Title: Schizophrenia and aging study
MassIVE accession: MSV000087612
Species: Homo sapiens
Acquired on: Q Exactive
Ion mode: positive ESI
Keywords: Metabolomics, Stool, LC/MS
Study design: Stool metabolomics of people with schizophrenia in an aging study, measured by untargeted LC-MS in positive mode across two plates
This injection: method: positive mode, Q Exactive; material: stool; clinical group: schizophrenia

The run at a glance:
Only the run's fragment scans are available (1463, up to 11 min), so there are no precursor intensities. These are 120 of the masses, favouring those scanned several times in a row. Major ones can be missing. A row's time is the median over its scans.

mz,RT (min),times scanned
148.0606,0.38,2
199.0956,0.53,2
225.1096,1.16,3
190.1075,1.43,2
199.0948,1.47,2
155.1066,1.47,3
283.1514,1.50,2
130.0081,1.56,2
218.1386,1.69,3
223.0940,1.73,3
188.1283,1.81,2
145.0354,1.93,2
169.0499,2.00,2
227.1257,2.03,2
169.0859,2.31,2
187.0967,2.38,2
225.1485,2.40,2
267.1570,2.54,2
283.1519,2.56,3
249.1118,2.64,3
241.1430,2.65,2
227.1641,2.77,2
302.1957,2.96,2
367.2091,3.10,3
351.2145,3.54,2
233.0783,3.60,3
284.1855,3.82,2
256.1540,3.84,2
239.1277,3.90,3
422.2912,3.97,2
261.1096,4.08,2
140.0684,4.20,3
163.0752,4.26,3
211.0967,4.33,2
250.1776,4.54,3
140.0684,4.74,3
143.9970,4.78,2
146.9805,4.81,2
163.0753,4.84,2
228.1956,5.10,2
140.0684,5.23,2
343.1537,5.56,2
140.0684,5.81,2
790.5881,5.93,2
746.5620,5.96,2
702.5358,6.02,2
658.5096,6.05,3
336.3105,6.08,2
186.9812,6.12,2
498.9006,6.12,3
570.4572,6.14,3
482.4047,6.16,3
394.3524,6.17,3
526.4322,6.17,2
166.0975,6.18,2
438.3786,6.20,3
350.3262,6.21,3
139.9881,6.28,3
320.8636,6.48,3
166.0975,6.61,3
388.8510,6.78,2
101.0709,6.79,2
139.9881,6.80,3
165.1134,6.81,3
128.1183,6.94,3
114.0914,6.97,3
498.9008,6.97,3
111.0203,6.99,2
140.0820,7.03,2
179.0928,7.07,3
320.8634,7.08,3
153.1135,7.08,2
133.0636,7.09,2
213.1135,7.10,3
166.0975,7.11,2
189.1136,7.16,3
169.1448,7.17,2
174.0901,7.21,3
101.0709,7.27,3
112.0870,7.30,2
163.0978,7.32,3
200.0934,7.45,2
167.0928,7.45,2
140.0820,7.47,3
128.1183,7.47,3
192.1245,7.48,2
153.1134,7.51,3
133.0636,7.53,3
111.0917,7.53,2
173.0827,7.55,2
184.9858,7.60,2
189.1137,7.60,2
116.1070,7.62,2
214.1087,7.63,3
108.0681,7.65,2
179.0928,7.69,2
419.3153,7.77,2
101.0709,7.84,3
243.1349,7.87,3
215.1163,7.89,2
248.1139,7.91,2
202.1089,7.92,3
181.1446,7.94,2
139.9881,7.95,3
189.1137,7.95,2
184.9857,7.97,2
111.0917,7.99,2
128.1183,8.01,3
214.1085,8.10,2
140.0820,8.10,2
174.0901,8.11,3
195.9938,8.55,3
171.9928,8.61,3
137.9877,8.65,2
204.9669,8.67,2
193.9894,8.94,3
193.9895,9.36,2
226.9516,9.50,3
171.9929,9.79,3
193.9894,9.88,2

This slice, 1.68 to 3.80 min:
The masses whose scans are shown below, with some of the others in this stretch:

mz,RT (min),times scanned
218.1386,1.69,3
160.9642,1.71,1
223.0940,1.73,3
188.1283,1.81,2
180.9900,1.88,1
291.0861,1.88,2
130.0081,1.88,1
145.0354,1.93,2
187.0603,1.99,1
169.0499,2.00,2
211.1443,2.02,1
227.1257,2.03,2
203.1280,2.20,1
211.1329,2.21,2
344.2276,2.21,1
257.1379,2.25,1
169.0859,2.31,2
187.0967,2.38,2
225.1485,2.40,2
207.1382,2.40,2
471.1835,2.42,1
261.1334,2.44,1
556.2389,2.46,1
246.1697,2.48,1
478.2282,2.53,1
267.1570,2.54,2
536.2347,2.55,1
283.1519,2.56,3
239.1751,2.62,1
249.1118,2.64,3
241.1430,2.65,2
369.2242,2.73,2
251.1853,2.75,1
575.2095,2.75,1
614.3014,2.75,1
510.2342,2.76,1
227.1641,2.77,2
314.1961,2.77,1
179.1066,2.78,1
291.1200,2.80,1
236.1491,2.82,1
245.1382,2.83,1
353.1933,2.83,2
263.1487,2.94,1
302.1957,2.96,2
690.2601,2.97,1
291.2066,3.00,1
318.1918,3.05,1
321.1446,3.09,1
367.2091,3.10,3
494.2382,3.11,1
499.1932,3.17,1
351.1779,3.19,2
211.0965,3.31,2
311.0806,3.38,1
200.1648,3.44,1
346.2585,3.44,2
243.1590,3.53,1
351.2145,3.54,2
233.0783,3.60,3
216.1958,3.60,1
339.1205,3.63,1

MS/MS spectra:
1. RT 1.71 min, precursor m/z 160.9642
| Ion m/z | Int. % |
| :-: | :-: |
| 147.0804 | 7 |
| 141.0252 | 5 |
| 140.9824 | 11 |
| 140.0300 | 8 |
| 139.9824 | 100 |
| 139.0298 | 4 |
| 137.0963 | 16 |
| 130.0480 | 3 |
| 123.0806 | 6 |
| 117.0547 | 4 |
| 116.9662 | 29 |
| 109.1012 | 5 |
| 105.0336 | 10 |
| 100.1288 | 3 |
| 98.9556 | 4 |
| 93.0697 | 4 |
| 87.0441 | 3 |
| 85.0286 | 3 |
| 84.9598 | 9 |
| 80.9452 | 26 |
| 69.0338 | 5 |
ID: Likely inorganic or metal-containing ion.

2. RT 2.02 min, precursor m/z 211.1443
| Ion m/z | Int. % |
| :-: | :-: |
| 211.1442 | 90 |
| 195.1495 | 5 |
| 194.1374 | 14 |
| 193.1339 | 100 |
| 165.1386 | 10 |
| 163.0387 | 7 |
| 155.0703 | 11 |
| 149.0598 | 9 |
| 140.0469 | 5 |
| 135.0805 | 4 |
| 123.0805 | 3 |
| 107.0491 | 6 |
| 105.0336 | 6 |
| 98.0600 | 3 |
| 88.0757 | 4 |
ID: Likely formula C11H18N2O2 ([M+H]+, ion C11H19N2O2+).
Peaks: 211.1442: C11H19N2O2+ precursor; 193.1339: C11H17N2O+ (loss of H2O); 165.1386: C10H17N2+ (loss of CH2O2); 135.0805: C9H11O+ (loss of C2H8N2O); 107.0491: C7H7O+; 105.0336: C7H5O+
Ranked candidates for C11H18N2O2 [M+H]+: 8-(1H-imidazol-5-yl)octanoic acid, O=C(O)CCCCCCCc1cnc[nH]1 (0.35); none of these (0.65)

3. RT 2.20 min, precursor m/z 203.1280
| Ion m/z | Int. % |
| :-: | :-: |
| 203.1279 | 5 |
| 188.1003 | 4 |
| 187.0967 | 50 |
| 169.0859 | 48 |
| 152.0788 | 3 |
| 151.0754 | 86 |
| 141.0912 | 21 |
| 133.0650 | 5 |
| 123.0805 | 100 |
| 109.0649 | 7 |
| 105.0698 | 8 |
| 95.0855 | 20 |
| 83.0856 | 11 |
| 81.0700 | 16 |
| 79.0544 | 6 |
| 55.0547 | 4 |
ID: The ion is C10H19O4+.
Peaks: 203.1279: C10H19O4+ precursor; 187.0967: C9H15O4+ (loss of CH4); 169.0859: C9H13O3+; 151.0754: C9H11O2+; 141.0912: C8H13O2+ (loss of C2H6O2); 133.0650: C9H9O+; 123.0805: C8H11O+; 109.0649: C7H9O+; 105.0698: C8H9+; 95.0855: C7H11+; 83.0856: C6H11+; 81.0700: C6H9+; 79.0544: C6H7+; 55.0547: C4H7+

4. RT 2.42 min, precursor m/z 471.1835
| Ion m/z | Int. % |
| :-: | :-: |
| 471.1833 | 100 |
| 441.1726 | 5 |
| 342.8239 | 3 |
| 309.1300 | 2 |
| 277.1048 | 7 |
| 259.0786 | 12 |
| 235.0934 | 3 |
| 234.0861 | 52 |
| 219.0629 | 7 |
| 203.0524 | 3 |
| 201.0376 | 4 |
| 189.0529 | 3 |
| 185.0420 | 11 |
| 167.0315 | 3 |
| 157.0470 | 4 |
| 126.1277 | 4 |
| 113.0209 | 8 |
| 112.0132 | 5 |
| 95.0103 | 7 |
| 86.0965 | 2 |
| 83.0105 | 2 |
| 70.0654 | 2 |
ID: Likely formula C20H32O11 ([M+Na]+, ion C20H32NaO11+). Likely class: Benzene and substituted derivatives.
Peaks: 471.1833: C20H32NaO11+ precursor; 441.1726: C19H30NaO10+ (loss of CH2O); 277.1048: C13H18NaO5+; 259.0786: C9H16NaO7+; 235.0934: C11H16NaO4+; 234.0861: C11H15NaO4+•; 219.0629: C10H12NaO4+; 203.0524: C6H12NaO6+; 201.0376: C6H10NaO6+; 189.0529: C9H10NaO3+; 185.0420: C6H10NaO5+; 167.0315: C6H8NaO4+; 157.0470: C5H10NaO4+; 113.0209: C3H6NaO3+; 95.0103: C3H4NaO2+; 83.0105: C2H4NaO2+
Ranked candidates for C20H32O11 [M+Na]+: COc1cc(CCCO)cc(OC)c1OC(CO)COC1OC(CO)C(O)C(O)C1O (in silico) (0.19); COc1cc(OC(CO)COC2OC(CO)C(O)C(O)C2O)c(OC)cc1CCCO (0.13); none of these (0.68)

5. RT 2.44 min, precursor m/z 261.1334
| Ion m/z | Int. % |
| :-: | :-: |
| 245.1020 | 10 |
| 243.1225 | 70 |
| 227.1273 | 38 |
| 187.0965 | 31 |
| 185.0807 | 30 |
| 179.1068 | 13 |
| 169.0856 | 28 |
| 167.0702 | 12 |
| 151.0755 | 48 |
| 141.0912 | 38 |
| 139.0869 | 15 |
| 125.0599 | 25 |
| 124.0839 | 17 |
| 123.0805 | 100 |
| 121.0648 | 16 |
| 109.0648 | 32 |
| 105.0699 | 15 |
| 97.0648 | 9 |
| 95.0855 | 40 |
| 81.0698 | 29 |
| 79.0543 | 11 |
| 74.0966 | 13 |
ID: Likely formula C12H20O6 ([M+H]+, ion C12H21O6+).
Peaks: 245.1020: C11H17O6+ (loss of CH4); 243.1225: C12H19O5+ (loss of H2O); 187.0965: C9H15O4+ (loss of C3H6O2); 185.0807: C9H13O4+ (loss of C3H8O2); 179.1068: C11H15O2+; 169.0856: C9H13O3+ (loss of C3H8O3); 167.0702: C9H11O3+; 151.0755: C9H11O2+; 141.0912: C8H13O2+; 125.0599: C7H9O2+; 123.0805: C8H11O+; 121.0648: C8H9O+; 109.0648: C7H9O+; 105.0699: C8H9+; 97.0648: C6H9O+; 95.0855: C7H11+; 81.0698: C6H9+; 79.0543: C6H7+

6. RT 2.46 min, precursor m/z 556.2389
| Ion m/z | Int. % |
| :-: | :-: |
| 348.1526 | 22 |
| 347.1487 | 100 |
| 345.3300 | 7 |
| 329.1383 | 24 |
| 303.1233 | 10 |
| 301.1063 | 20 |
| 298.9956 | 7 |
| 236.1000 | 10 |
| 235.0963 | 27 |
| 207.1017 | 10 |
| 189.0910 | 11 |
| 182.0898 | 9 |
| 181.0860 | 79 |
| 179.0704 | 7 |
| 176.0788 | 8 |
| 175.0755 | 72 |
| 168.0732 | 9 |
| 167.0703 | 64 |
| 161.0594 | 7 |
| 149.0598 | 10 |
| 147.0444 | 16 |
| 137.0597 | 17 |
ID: Likely formula C26H34O12 ([M+NH4]+, ion C26H38NO12+). Likely class: 2-arylbenzofuran flavonoids.
Peaks: 347.1487: C19H23O6+; 329.1383: C19H21O5+; 303.1233: C17H19O5+; 301.1063: C17H17O5+; 235.0963: C13H15O4+; 207.1017: C12H15O3+; 189.0910: C12H13O2+; 181.0860: C10H13O3+; 179.0704: C10H11O3+; 175.0755: C11H11O2+; 167.0703: C9H11O3+; 161.0594: C10H9O2+; 149.0598: C9H9O2+; 147.0444: C9H7O2+; 137.0597: C8H9O2+

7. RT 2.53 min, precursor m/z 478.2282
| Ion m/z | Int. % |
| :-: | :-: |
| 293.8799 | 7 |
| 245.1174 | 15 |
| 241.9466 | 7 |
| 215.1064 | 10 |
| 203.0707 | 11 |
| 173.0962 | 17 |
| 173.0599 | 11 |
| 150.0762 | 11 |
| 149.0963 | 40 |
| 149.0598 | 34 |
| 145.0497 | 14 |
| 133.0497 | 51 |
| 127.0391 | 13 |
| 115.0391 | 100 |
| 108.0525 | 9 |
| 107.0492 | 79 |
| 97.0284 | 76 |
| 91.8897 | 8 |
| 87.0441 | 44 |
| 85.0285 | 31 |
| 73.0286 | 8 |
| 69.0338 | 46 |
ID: [M+NH4]+ of C21H32O11; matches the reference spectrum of CC(CCc1ccc(O)cc1)OC1OC(COC2OCC(O)(CO)C2O)C(O)C(O)C1O. Stereochemistry is not determined. (Lipids and lipid-like molecules / Fatty Acyls).
Peaks: 245.1174: C15H17O3+; 215.1064: C14H15O2+; 203.0707: C12H11O3+; 173.0962: C12H13O+; 173.0599: C11H9O2+; 150.0762: C5H12NO4+; 149.0963: C10H13O+; 149.0598: C9H9O2+; 145.0497: C6H9O4+; 133.0497: C5H9O4+; 127.0391: C6H7O3+; 115.0391: C5H7O3+; 107.0492: C7H7O+; 97.0284: C5H5O2+; 87.0441: C4H7O2+; 85.0285: C4H5O2+; 73.0286: C3H5O2+; 69.0338: C4H5O+

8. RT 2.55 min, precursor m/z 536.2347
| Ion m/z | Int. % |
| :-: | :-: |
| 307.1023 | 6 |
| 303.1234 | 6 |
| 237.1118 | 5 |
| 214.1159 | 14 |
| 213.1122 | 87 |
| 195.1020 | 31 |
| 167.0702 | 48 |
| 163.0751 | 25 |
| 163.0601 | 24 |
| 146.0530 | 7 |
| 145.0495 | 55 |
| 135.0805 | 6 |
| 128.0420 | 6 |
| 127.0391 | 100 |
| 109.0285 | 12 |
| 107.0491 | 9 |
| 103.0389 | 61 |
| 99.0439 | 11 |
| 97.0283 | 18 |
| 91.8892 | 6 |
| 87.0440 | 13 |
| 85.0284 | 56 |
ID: Likely formula C23H34O13 ([M+NH4]+, ion C23H38NO13+).
Peaks: 307.1023: C12H19O9+; 237.1118: C13H17O4+; 213.1122: C11H17O4+; 195.1020: C11H15O3+; 167.0702: C9H11O3+; 163.0751: C10H11O2+; 163.0601: C6H11O5+; 145.0495: C6H9O4+; 135.0805: C9H11O+; 127.0391: C6H7O3+; 109.0285: C6H5O2+; 107.0491: C7H7O+; 103.0389: C4H7O3+; 99.0439: C5H7O2+; 97.0283: C5H5O2+; 87.0440: C4H7O2+; 85.0284: C4H5O2+

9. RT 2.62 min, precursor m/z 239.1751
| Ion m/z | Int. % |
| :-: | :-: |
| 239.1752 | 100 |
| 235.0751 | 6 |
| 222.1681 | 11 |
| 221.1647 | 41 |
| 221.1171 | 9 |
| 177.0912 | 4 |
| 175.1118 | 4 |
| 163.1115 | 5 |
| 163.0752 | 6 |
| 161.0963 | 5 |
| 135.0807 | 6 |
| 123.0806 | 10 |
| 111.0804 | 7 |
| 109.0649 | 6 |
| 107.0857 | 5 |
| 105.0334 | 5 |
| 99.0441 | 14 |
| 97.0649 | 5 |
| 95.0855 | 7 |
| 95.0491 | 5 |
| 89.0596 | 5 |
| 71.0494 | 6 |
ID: Likely formula C13H22N2O2 ([M+H]+, ion C13H23N2O2+).
Peaks: 239.1752: C13H23N2O2+ precursor; 221.1647: C13H21N2O+ (loss of H2O); 175.1118: C12H15O+; 163.1115: C11H15O+ (loss of C2H8N2O); 161.0963: C11H13O+; 135.0807: C9H11O+; 123.0806: C8H11O+; 111.0804: C7H11O+; 109.0649: C7H9O+; 107.0857: C8H11+; 105.0334: C7H5O+; 99.0441: C5H7O2+; 97.0649: C6H9O+; 95.0855: C7H11+; 95.0491: C6H7O+; 71.0494: C4H7O+

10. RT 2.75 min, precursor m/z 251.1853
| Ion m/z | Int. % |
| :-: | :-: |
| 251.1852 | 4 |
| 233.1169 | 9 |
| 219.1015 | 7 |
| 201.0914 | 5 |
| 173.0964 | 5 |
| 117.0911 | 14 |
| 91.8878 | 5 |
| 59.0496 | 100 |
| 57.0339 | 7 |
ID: Likely formula C12H26O5 ([M+H]+, ion C12H27O5+). Likely class: Organooxygen compounds.
Peaks: 251.1852: C12H27O5+ precursor; 117.0911: C6H13O2+; 59.0496: C3H7O+; 57.0339: C3H5O+
Ranked candidates for C12H26O5 [M+H]+: Tetrapropylene glycol, CC(O)COC(C)COC(C)COC(C)CO (0.48); CC(O)COCC(C)OC(C)COCC(C)O (0.05); 1-[2-[2-(2-hydroxypropoxy)propoxy]propoxy]propan-2-ol, CC(O)COCC(C)OCC(C)OCC(C)O (0.04); CC(O)COC(C)COCC(C)OCC(C)O (0.04); none of these (0.39)

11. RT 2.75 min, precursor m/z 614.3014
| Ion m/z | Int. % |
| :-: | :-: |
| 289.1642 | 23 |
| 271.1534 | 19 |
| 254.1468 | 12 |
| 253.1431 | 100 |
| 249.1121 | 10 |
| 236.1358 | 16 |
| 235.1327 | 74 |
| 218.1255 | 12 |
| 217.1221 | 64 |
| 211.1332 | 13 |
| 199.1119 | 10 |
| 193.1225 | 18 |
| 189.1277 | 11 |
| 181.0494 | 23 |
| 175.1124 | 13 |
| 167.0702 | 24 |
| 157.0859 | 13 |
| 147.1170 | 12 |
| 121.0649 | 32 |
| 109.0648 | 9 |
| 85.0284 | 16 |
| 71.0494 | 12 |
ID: Likely formula C26H44O15 ([M+NH4]+, ion C26H48NO15+). Likely class: Fatty Acyls.
Peaks: 289.1642: C14H25O6+; 271.1534: C14H23O5+; 253.1431: C14H21O4+; 249.1121: C14H17O4+; 235.1327: C14H19O3+; 217.1221: C14H17O2+; 211.1332: C12H19O3+; 199.1119: C14H15O+; 193.1225: C12H17O2+; 189.1277: C13H17O+; 181.0494: C9H9O4+; 175.1124: C12H15O+; 167.0702: C9H11O3+; 157.0859: C8H13O3+; 147.1170: C11H15+; 121.0649: C8H9O+; 109.0648: C7H9O+; 85.0284: C4H5O2+; 71.0494: C4H7O+

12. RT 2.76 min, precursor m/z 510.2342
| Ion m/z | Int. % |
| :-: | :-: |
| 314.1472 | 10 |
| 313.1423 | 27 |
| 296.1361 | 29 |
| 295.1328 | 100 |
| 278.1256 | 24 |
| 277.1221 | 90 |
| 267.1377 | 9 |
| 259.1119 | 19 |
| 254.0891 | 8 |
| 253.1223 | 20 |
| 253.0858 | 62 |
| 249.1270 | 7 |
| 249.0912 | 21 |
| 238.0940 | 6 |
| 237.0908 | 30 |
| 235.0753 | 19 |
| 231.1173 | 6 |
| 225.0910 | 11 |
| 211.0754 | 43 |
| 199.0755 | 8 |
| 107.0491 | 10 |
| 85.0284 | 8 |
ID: Likely formula C25H32O10 ([M+NH4]+, ion C25H36NO10+).
Peaks: 277.1221: C19H17O2+; 267.1377: C18H19O2+; 259.1119: C19H15O+; 253.1223: C17H17O2+; 253.0858: C16H13O3+; 249.1270: C18H17O+; 249.0912: C17H13O2+; 237.0908: C16H13O2+; 235.0753: C16H11O2+; 231.1173: C18H15+; 225.0910: C15H13O2+; 211.0754: C14H11O2+; 199.0755: C13H11O2+; 107.0491: C7H7O+; 85.0284: C4H5O2+

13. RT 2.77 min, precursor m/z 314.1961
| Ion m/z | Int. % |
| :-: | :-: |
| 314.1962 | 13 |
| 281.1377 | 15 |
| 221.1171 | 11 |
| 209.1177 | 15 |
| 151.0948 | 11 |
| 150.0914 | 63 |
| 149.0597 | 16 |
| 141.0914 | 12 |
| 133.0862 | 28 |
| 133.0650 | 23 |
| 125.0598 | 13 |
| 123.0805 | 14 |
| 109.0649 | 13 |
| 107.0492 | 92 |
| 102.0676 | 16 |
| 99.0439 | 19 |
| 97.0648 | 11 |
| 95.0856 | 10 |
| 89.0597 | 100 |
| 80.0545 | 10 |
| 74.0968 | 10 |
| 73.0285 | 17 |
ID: The ion is C16H28NO5+.
Peaks: 314.1962: C16H28NO5+ precursor; 221.1171: C13H17O3+; 209.1177: C12H17O3+; 150.0914: C9H12NO+; 149.0597: C9H9O2+; 141.0914: C8H13O2+; 133.0862: C6H13O3+; 133.0650: C9H9O+; 125.0598: C7H9O2+; 123.0805: C8H11O+; 109.0649: C7H9O+; 107.0492: C7H7O+; 99.0439: C5H7O2+; 97.0648: C6H9O+; 95.0856: C7H11+; 89.0597: C4H9O2+; 73.0285: C3H5O2+

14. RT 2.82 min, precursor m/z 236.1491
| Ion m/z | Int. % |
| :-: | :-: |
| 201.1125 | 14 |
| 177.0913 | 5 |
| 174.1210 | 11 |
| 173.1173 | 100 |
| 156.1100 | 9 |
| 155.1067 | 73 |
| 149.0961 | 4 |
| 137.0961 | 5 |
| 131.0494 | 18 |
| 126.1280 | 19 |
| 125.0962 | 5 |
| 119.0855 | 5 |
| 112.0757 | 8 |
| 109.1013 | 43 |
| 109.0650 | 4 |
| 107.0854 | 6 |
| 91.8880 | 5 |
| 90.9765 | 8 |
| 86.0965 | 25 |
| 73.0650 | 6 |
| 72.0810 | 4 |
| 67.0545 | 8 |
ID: The ion is C10H22NO5+.
Peaks: 201.1125: C10H17O4+ (loss of H2O + NH3); 173.1173: C9H17O3+ (loss of CH5NO2); 155.1067: C9H15O2+; 137.0961: C9H13O+; 125.0962: C8H13O+; 119.0855: C9H11+; 109.1013: C8H13+; 109.0650: C7H9O+; 107.0854: C8H11+; 73.0650: C4H9O+; 67.0545: C5H7+

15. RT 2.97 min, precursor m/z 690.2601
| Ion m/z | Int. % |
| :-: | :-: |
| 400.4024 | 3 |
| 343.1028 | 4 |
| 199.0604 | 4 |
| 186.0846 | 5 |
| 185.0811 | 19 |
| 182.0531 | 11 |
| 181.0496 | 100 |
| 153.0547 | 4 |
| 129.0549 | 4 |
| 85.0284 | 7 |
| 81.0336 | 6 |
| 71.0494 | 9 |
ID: Likely formula C30H40O17 ([M+NH4]+, ion C30H44NO17+). Likely class: Tannins.
Peaks: 343.1028: C15H19O9+; 199.0604: C9H11O5+; 185.0811: C9H13O4+; 181.0496: C9H9O4+; 85.0284: C4H5O2+; 81.0336: C5H5O+; 71.0494: C4H7O+
Ranked candidates for C30H40O17 [M+NH4]+: COc1cc(OC)c(OC2OC(COC(=O)c3cc(OC)c(OC4OC(C)C(O)C(O)C4O)c(OC)c3)C(O)C(O)C2O)c(OC)c1 (in silico) (0.07); COc1cc(OC2OC(COC(=O)c3cc(OC)c(OC4OC(C)C(O)C(O)C4O)c(OC)c3)C(O)C(O)C2O)cc(OC)c1OC (in silico) (0.06); none of these (0.87)

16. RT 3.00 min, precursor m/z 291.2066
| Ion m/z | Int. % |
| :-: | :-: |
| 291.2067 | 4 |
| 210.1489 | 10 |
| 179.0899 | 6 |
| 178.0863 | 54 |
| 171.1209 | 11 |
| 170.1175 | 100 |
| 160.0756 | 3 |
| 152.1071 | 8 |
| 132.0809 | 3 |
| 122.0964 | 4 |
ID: Ion formula probably C17H27N2O2+.
Peaks: 291.2067: C17H27N2O2+ precursor; 210.1489: C12H20NO2+ (loss of C5H7N); 178.0863: C10H12NO2+; 170.1175: C9H16NO2+; 152.1071: C9H14NO+

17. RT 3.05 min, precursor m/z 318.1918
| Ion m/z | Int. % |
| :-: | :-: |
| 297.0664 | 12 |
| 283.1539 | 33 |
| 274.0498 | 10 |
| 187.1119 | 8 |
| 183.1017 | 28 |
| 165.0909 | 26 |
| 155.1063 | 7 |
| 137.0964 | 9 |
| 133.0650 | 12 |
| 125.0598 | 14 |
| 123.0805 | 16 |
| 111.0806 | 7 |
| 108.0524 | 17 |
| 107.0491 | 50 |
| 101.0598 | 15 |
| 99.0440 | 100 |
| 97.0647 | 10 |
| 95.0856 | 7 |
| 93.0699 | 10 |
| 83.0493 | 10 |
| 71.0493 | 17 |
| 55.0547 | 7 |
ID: Likely formula C15H24O6 ([M+NH4]+, ion C15H28NO6+).
Peaks: 283.1539: C15H23O5+ (loss of H2O + NH3); 187.1119: C13H15O+; 183.1017: C10H15O3+; 165.0909: C10H13O2+; 155.1063: C9H15O2+; 137.0964: C9H13O+; 133.0650: C9H9O+; 125.0598: C7H9O2+; 123.0805: C8H11O+; 111.0806: C7H11O+; 107.0491: C7H7O+; 101.0598: C5H9O2+; 99.0440: C5H7O2+; 97.0647: C6H9O+; 95.0856: C7H11+; 93.0699: C7H9+; 83.0493: C5H7O+; 71.0493: C4H7O+; 55.0547: C4H7+

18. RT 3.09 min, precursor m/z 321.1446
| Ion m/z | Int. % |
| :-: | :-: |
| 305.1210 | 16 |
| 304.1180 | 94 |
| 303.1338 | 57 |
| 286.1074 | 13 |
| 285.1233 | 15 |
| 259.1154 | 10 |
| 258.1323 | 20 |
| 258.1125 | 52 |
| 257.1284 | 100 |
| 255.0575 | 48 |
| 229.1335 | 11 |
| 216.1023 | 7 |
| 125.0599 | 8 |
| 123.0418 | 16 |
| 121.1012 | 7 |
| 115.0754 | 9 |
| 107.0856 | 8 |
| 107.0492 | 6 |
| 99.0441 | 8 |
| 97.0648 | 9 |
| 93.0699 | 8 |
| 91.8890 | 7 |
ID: The ion is C16H21N2O5+.
Peaks: 304.1180: C16H18NO5+ (loss of NH3); 303.1338: C16H19N2O4+ (loss of H2O); 286.1074: C16H16NO4+ (loss of H2O + NH3); 285.1233: C16H17N2O3+ (loss of 2 H2O); 258.1125: C15H16NO3+ (loss of CH5NO2); 257.1284: C15H17N2O2+ (loss of CH2O2 + H2O); 229.1335: C14H17N2O+ (loss of C2H4O4); 216.1023: C13H14NO2+; 125.0599: C7H9O2+; 121.1012: C9H13+; 115.0754: C6H11O2+; 107.0856: C8H11+; 107.0492: C7H7O+; 99.0441: C5H7O2+; 97.0648: C6H9O+; 93.0699: C7H9+

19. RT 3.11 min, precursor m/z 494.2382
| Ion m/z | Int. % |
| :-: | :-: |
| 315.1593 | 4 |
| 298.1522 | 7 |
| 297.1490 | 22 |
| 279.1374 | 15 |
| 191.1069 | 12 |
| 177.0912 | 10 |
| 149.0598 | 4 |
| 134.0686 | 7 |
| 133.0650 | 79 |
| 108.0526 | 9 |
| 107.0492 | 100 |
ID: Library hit: 1,7-bis(4-hydroxyphenyl)-5-[(2R,3R,4S,5S,6R)-3,4,5-trihydroxy-6-(hydroxymethyl)oxan-2-yl]oxyheptan-3-one; C25H32O9; [M+NH4]+; C(CC(CC(=O)CCc1ccc(O)cc1)OC1OC(CO)C(O)C(O)C1O)c1ccc(O)cc1. A positional isomer or stereoisomer could give the same spectrum. Belongs to Phenylpropanoids and polyketides / Diarylheptanoids.
Peaks: 315.1593: C19H23O4+; 297.1490: C19H21O3+; 191.1069: C12H15O2+; 177.0912: C11H13O2+; 149.0598: C9H9O2+; 133.0650: C9H9O+; 107.0492: C7H7O+

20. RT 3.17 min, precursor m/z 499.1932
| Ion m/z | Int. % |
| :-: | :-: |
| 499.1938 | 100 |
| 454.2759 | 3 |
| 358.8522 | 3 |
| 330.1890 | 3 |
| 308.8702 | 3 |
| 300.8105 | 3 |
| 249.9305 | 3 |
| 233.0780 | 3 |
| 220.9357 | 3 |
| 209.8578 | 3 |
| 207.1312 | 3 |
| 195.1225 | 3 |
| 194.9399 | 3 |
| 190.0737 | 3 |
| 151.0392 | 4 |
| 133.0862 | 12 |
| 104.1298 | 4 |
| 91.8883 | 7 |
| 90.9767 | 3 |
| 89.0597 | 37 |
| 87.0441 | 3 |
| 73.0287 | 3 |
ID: Appears at about the same time as scan 19, and together they fit one molecule, C25H32O9, as [M+NH4]+ there and [M+Na]+ here. The ion is then C25H32NaO9+.
Peaks: 499.1938: C25H32NaO9+ precursor; 233.0780: C11H14NaO4+; 195.1225: C8H19O5+; 151.0392: C8H7O3+; 133.0862: C6H13O3+; 89.0597: C4H9O2+; 87.0441: C4H7O2+; 73.0287: C3H5O2+

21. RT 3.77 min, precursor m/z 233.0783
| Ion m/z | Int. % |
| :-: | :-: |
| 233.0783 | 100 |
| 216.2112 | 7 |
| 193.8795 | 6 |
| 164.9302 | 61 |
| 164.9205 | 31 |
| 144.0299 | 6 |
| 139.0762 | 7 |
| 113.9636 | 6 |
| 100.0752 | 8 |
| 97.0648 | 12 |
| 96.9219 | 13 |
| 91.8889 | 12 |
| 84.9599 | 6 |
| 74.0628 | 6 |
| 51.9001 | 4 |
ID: The ion is C11H14NaO4+. This ion alone may not settle the call. Some main peaks are unassigned, so the spectrum may be mixed.

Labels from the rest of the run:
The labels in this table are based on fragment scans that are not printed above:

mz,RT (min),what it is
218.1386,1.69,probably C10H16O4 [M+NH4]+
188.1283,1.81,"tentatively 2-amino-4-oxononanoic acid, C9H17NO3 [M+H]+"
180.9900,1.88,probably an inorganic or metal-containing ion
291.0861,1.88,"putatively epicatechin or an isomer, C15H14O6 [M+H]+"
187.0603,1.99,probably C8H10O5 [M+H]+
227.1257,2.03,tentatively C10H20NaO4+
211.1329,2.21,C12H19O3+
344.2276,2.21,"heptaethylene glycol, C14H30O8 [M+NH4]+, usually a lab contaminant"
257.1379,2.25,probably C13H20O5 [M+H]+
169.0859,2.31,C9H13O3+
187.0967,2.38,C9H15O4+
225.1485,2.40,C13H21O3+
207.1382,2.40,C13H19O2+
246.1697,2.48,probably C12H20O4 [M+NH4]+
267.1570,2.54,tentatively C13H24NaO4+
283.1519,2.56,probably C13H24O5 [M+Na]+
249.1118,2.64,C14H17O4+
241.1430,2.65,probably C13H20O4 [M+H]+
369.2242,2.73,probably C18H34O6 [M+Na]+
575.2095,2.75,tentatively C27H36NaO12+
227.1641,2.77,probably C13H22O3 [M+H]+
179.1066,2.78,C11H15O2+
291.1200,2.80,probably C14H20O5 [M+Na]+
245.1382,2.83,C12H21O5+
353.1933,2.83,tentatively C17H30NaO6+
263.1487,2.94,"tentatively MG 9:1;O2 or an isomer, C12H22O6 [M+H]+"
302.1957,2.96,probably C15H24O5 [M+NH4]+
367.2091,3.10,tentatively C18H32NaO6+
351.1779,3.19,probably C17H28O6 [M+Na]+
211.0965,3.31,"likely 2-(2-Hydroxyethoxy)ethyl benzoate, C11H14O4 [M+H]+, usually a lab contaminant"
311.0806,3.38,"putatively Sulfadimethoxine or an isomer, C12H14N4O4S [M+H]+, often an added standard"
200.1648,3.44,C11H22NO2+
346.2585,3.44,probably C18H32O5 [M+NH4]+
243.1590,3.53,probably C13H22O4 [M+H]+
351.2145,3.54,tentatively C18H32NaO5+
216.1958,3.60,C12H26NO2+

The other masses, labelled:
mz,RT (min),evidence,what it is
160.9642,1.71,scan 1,probably an inorganic or metal-containing ion
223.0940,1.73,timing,probably [M+Na]+ of the molecule that gives 218.1386 (C10H16O4)
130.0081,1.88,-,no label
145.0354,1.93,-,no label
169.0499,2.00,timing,probably [M+H-H2O]+ of the molecule that gives 187.0603 (C8H10O5)
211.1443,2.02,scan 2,probably C11H18N2O2 [M+H]+
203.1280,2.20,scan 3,C10H19O4+
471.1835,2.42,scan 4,probably C20H32O11 [M+Na]+
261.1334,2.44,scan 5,probably C12H20O6 [M+H]+
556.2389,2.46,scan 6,probably C26H34O12 [M+NH4]+
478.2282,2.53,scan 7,"putatively CC(CCc1ccc(O)cc1)OC1OC(COC2OCC(O)(CO)C2O)C(O)C(O)C1O or an isomer, C21H32O11 [M+NH4]+"
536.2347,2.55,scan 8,probably C23H34O13 [M+NH4]+
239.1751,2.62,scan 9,probably C13H22N2O2 [M+H]+
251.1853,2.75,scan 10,probably C12H26O5 [M+H]+
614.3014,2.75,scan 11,probably C26H44O15 [M+NH4]+
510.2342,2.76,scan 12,probably C25H32O10 [M+NH4]+
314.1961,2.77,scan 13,C16H28NO5+
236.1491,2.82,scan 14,C10H22NO5+
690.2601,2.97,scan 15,probably C30H40O17 [M+NH4]+
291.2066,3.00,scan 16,tentatively C17H27N2O2+
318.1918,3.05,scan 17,probably C15H24O6 [M+NH4]+
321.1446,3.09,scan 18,C16H21N2O5+
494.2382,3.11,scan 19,"putatively 1,7-bis(4-hydroxyphenyl)-5-[(2R,3R,4S,5S,6R)-3,4,5-trihydroxy-6-(hydroxymethyl)oxan-2-yl]oxyheptan-3-one or an isomer, C25H32O9 [M+NH4]+"
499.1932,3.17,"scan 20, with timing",probably [M+Na]+ of the molecule that gives 494.2382 (C25H32O9)
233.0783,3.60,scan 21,probably C11H14NaO4+ (the spectrum may be mixed)
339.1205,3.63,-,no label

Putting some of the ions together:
- At 1.69 min, 2 masses probably come from one molecule, C10H16O4: 218.1386 [M+NH4]+ and 223.0940 [M+Na]+.
- At 1.99 min, 2 masses probably come from one molecule, C8H10O5: 187.0603 [M+H]+ and 169.0499 [M+H-H2O]+.
- At 3.11 min, 2 masses probably come from one molecule, putatively 1,7-bis(4-hydroxyphenyl)-5-[(2R,3R,4S,5S,6R)-3,4,5-trihydroxy-6-(hydroxymethyl)oxan-2-yl]oxyheptan-3-one or an isomer (C25H32O9): 494.2382 [M+NH4]+ and 499.1932 [M+Na]+.